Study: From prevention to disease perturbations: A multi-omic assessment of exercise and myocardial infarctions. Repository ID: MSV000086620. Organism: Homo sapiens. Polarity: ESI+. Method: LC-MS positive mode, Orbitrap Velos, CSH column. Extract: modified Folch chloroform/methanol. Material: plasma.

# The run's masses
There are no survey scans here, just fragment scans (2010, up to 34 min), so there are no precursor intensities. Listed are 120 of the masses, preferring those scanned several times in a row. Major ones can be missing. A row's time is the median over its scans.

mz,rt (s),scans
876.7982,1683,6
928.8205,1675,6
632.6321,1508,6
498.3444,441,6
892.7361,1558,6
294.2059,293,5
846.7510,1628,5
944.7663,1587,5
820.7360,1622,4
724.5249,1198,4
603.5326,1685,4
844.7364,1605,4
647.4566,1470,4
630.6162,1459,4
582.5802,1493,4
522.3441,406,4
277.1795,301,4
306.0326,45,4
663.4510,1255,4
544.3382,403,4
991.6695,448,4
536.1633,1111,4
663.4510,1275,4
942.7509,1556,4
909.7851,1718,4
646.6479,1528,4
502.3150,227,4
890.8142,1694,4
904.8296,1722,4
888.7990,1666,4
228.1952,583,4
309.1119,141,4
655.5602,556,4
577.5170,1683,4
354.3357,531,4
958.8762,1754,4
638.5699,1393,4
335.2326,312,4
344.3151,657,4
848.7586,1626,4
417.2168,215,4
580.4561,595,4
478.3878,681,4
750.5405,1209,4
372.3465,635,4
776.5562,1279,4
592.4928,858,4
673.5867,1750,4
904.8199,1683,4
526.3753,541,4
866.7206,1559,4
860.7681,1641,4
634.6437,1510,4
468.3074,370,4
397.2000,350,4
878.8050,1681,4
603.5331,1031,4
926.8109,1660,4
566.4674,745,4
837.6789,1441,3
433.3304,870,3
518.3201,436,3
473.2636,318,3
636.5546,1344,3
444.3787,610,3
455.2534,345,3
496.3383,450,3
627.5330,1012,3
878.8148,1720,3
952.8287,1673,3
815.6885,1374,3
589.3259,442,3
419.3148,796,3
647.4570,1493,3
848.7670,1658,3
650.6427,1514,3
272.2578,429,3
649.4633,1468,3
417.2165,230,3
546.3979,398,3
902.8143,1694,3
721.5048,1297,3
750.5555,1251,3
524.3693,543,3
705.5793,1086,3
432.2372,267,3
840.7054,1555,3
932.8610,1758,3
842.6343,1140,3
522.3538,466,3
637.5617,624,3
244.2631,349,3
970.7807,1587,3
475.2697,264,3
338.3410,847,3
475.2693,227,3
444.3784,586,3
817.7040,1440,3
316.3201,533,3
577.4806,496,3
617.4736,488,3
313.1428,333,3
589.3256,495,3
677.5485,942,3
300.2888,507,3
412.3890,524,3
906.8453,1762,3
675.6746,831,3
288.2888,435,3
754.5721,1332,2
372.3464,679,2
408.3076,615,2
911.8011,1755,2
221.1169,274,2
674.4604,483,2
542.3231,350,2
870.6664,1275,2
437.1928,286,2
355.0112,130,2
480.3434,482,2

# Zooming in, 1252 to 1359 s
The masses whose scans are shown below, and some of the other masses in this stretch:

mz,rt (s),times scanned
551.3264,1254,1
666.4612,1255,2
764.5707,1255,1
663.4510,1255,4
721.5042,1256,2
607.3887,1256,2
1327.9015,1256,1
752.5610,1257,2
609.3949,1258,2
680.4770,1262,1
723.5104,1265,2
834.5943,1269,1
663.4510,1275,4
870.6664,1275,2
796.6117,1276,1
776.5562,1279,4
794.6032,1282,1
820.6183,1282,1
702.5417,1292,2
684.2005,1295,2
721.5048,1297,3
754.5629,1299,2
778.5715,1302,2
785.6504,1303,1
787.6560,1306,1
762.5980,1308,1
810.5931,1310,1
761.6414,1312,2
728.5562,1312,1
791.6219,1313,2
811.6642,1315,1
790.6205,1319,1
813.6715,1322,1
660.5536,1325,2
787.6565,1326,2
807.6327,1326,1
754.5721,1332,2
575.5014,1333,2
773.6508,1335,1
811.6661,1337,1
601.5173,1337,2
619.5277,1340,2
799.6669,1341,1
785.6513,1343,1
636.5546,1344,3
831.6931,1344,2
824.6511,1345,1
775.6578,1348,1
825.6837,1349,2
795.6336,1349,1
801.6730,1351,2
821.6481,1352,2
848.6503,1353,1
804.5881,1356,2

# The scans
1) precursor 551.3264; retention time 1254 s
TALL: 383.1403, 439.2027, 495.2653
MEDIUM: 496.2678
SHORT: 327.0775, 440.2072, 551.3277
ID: [M+H]+ of C34H47O4P; a weak lead is bis(2,4-ditert-butylphenyl) phenyl phosphate, CC(C)(C)c1ccc(OP(=O)(Oc2ccccc2)Oc2ccc(C(C)(C)C)cc2C(C)(C)C)c(C(C)(C)C)c1 or something close to it. (p = 0.52). Class: Organic phosphoric acids and derivatives.
Peaks: 551.3277 = precursor; 495.2653 = C30H40O4P+ (C4H8 lost); 439.2027 = C26H32O4P+; 383.1403 = C22H24O4P+
Chance of each structure for C34H47O4P [M+H]+: bis(2,4-ditert-butylphenyl) phenyl phosphate, CC(C)(C)c1ccc(OP(=O)(Oc2ccccc2)Oc2ccc(C(C)(C)C)cc2C(C)(C)C)c(C(C)(C)C)c1: 0.34; not listed: 0.66

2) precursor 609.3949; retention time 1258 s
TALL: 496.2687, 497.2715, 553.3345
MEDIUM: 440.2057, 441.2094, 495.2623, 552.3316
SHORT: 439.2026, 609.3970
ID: Tentative composition C38H56O4P+. What was isolated is the M+2 isotope of that ion.

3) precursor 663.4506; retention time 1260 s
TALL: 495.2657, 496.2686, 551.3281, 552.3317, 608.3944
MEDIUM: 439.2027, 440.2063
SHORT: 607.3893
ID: [M+H]+ of C42H63O4P, probably Tris(2,4-di-tert-butylphenyl)phosphate, CC(C)(C)c1ccc(OP(=O)(Oc2ccc(C(C)(C)C)cc2C(C)(C)C)Oc2ccc(C(C)(C)C)cc2C(C)(C)C)c(C(C)(C)C)c1.

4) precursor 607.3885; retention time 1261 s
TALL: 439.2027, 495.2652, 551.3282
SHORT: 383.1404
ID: Likely formula C38H55O4P ([M+H]+, ion C38H56O4P+). (p = 0.88). Class: Organic phosphoric acids and derivatives.
Peaks: 551.3282 = C34H48O4P+ (C4H8 lost); 495.2652 = C30H40O4P+; 439.2027 = C26H32O4P+
Chance of each structure for C38H55O4P [M+H]+: CC(C)(C)c1ccc(OP(=O)(Oc2ccc(C(C)(C)C)cc2C(C)(C)C)Oc2ccc(C(C)(C)C)cc2C(C)(C)C)cc1 (in silico): 0.16; (2-tert-butylphenyl) bis(2,4-ditert-butylphenyl) phosphate, CC(C)(C)c1ccc(OP(=O)(Oc2ccccc2C(C)(C)C)Oc2ccc(C(C)(C)C)cc2C(C)(C)C)c(C(C)(C)C)c1: 0.04; not listed: 0.80

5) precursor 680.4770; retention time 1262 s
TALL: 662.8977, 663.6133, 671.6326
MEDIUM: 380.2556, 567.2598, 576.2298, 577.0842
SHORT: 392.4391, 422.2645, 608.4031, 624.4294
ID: Tentative composition C42H67NO4P+. Another ion of the same compound would help confirm this. Some main peaks are unassigned, so the spectrum may be mixed.

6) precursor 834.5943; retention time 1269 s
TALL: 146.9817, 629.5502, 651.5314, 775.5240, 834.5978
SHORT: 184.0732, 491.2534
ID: Tentative composition C46H86NNaO8P+. (p = 0.59). Class: Glycerophospholipids.
Peaks: 834.5978 = precursor; 775.5240 = C43H77NaO8P+ (C3H9N lost); 629.5502 = C41H73O4+; 146.9817 = C2H5NaO4P+

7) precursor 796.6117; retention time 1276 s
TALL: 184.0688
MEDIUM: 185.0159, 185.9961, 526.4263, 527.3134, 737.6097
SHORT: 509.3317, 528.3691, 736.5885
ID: Tentative composition C46H85NO7P+. What was isolated is the M+2 isotope of that ion.

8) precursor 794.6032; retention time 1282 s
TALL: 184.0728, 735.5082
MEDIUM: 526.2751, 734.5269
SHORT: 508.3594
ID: [M+H]+ of PC O-38:5, C46H84NO7P (rule-based lipid annotation).
Peaks: 184.0728 = C5H15NO4P+

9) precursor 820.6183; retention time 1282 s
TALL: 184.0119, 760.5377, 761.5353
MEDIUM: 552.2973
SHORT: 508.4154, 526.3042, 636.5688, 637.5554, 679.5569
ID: A weak lead: PC 40:4, C48H88NO8P, [M+H-H2O]+. This scan alone may not settle the call. (p = 0.68).
Peaks: 760.5377 = C45H77O7P+•

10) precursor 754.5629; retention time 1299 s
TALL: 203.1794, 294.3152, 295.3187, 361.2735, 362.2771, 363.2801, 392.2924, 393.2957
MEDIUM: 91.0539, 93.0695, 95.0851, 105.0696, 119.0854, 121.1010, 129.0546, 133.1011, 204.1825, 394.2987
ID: Small ions: 133.1011 C10H13+, 129.0546 C6H9O3+, 121.1010 C9H13+, 119.0854 C9H11+, 105.0696 C8H9+, 95.0851 C7H11+, 93.0695 C7H9+, 91.0539 C7H7+.

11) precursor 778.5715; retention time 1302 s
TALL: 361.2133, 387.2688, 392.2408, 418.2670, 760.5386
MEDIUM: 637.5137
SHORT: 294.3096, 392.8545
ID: The ion is C45H81NO7P+. (p = 0.94). Class: Glycerophospholipids. This scan alone may not settle the call.
Peaks: 760.5386 = C45H77O7P+•; 637.5137 = C35H74O7P+; 387.2688 = C28H35O+; 361.2133 = C18H34O5P+

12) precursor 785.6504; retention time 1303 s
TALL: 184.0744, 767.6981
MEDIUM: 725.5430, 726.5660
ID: Lipid: SM 40:2;O2 (C45H89N2O6P, [M+H]+). Only the total of carbons and double bonds is known.

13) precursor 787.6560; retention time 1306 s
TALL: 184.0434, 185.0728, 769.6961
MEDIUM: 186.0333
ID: Tentative composition C45H90N2O6P+. What was isolated is the M+2 isotope of that ion. (p = 0.67)

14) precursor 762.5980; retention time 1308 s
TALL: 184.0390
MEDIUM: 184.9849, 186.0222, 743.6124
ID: Probably PC 34:0, C42H84NO8P, as [M+H]+. (p = 0.82).
Peaks: 184.9849 = C3H6O7P+; 184.0390 = C11H6NO2+

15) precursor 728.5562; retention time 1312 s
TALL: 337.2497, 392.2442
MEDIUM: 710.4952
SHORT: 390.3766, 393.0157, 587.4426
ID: Tentative composition C41H79NO7P+. This scan alone may not settle the call.

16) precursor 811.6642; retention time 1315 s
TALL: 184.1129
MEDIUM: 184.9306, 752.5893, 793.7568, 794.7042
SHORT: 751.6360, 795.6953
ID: Likely formula C47H91N2O6P ([M+H]+, ion C47H92N2O6P+). This scan alone may not settle the call. (p = 0.77)

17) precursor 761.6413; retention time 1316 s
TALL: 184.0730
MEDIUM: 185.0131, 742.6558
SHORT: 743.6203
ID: Tentative composition C43H88N2O6P+. What was isolated is the M+2 isotope of that ion. (p = 0.51)

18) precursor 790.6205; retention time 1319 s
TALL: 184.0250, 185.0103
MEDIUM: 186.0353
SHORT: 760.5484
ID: Tentative composition C44H87NO8P+. What was isolated is the M+2 isotope of that ion.

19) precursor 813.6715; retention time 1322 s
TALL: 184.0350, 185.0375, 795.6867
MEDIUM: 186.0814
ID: Tentative composition C47H92N2O6P+. What was isolated is the M+2 isotope of that ion.

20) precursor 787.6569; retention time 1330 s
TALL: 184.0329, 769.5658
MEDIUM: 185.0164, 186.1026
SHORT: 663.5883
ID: Tentative composition C45H90N2O6P+. What was isolated is the M+2 isotope of that ion.

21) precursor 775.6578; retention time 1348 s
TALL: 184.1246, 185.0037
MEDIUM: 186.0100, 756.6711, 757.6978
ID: A weak lead: SM 39:1;O2, C44H89N2O6P, [M+H]+. What was isolated is the M+2 isotope of that ion. (p = 0.67)

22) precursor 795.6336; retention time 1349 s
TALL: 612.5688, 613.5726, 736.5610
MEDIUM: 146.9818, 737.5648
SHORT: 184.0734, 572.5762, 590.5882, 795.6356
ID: Likely formula C44H89N2O6P ([M+Na]+, ion C44H89N2NaO6P+). (p = 0.78). Class: Sphingolipids.
Peaks: 795.6356 = precursor; 736.5610 = C41H80NNaO6P+ (C3H9N lost); 146.9818 = C2H5NaO4P+

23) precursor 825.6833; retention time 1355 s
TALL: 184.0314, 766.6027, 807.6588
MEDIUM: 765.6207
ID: Probably SM 43:3;O2, C48H93N2O6P, as [M+H]+. This scan alone may not settle the call. (p = 0.85)

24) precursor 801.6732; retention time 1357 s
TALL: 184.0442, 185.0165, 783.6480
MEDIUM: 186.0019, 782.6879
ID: A weak lead: SM 41:2;O2, C46H91N2O6P, [M+H]+. What was isolated is the M+2 isotope of that ion. (p = 0.68)

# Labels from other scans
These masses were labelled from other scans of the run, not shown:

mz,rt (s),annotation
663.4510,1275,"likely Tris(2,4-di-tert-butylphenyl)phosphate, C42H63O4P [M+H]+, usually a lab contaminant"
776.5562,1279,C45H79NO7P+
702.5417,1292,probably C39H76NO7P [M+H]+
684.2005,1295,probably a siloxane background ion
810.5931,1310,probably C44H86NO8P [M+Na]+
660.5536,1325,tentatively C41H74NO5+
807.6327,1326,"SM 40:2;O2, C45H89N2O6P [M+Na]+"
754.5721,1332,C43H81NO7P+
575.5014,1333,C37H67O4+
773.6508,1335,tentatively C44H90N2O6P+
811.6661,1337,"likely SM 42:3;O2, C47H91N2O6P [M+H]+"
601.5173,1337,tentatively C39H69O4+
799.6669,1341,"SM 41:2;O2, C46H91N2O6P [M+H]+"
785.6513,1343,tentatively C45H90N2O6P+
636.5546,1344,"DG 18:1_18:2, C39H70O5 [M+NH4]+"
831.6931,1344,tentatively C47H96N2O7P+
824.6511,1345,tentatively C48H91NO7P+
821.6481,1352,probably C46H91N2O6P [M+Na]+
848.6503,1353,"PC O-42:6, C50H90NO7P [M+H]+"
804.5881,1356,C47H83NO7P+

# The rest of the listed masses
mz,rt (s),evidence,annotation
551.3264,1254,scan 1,"tentatively bis(2,4-ditert-butylphenyl) phenyl phosphate or an isomer, C34H47O4P [M+H]+, usually a lab contaminant"
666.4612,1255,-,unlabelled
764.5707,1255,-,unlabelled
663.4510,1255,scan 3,"likely Tris(2,4-di-tert-butylphenyl)phosphate, C42H63O4P [M+H]+, usually a lab contaminant"
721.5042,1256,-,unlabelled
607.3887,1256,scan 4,probably C38H55O4P [M+H]+
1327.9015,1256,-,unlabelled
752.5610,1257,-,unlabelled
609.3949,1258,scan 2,perhaps an isotope peak of C38H56O4P+
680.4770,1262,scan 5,tentatively C42H67NO4P+ (the spectrum may be mixed)
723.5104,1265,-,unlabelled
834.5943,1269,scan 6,tentatively C46H86NNaO8P+
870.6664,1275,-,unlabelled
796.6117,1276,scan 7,perhaps an isotope peak of C46H85NO7P+
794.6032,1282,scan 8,"PC O-38:5, C46H84NO7P [M+H]+"
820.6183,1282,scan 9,"tentatively PC 40:4, C48H88NO8P [M+H-H2O]+"
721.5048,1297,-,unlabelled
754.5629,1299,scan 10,unlabelled
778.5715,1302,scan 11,probably C45H81NO7P+
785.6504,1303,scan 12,"SM 40:2;O2, C45H89N2O6P [M+H]+"
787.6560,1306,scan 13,perhaps an isotope peak of C45H90N2O6P+
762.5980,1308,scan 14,"likely PC 34:0, C42H84NO8P [M+H]+"
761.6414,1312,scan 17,perhaps an isotope peak of C43H88N2O6P+
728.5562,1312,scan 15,tentatively C41H79NO7P+
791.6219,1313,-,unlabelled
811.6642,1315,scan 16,probably C47H91N2O6P [M+H]+
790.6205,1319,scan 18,perhaps an isotope peak of C44H87NO8P+
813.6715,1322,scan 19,perhaps an isotope peak of C47H92N2O6P+
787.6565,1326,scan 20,perhaps an isotope peak of C45H90N2O6P+
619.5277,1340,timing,probably [M+H]+ of the molecule that gives 636.5546 (DG 18:1_18:2)
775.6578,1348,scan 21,perhaps an isotope peak of C44H90N2O6P+
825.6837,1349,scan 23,"likely SM 43:3;O2, C48H93N2O6P [M+H]+"
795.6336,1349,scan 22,probably C44H89N2O6P [M+Na]+
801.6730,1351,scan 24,perhaps an isotope peak of C46H92N2O6P+

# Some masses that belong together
- At 1344 s, 2 masses probably come from one molecule, DG 18:1_18:2 (C39H70O5): 636.5546 [M+NH4]+ and 619.5277 [M+H]+.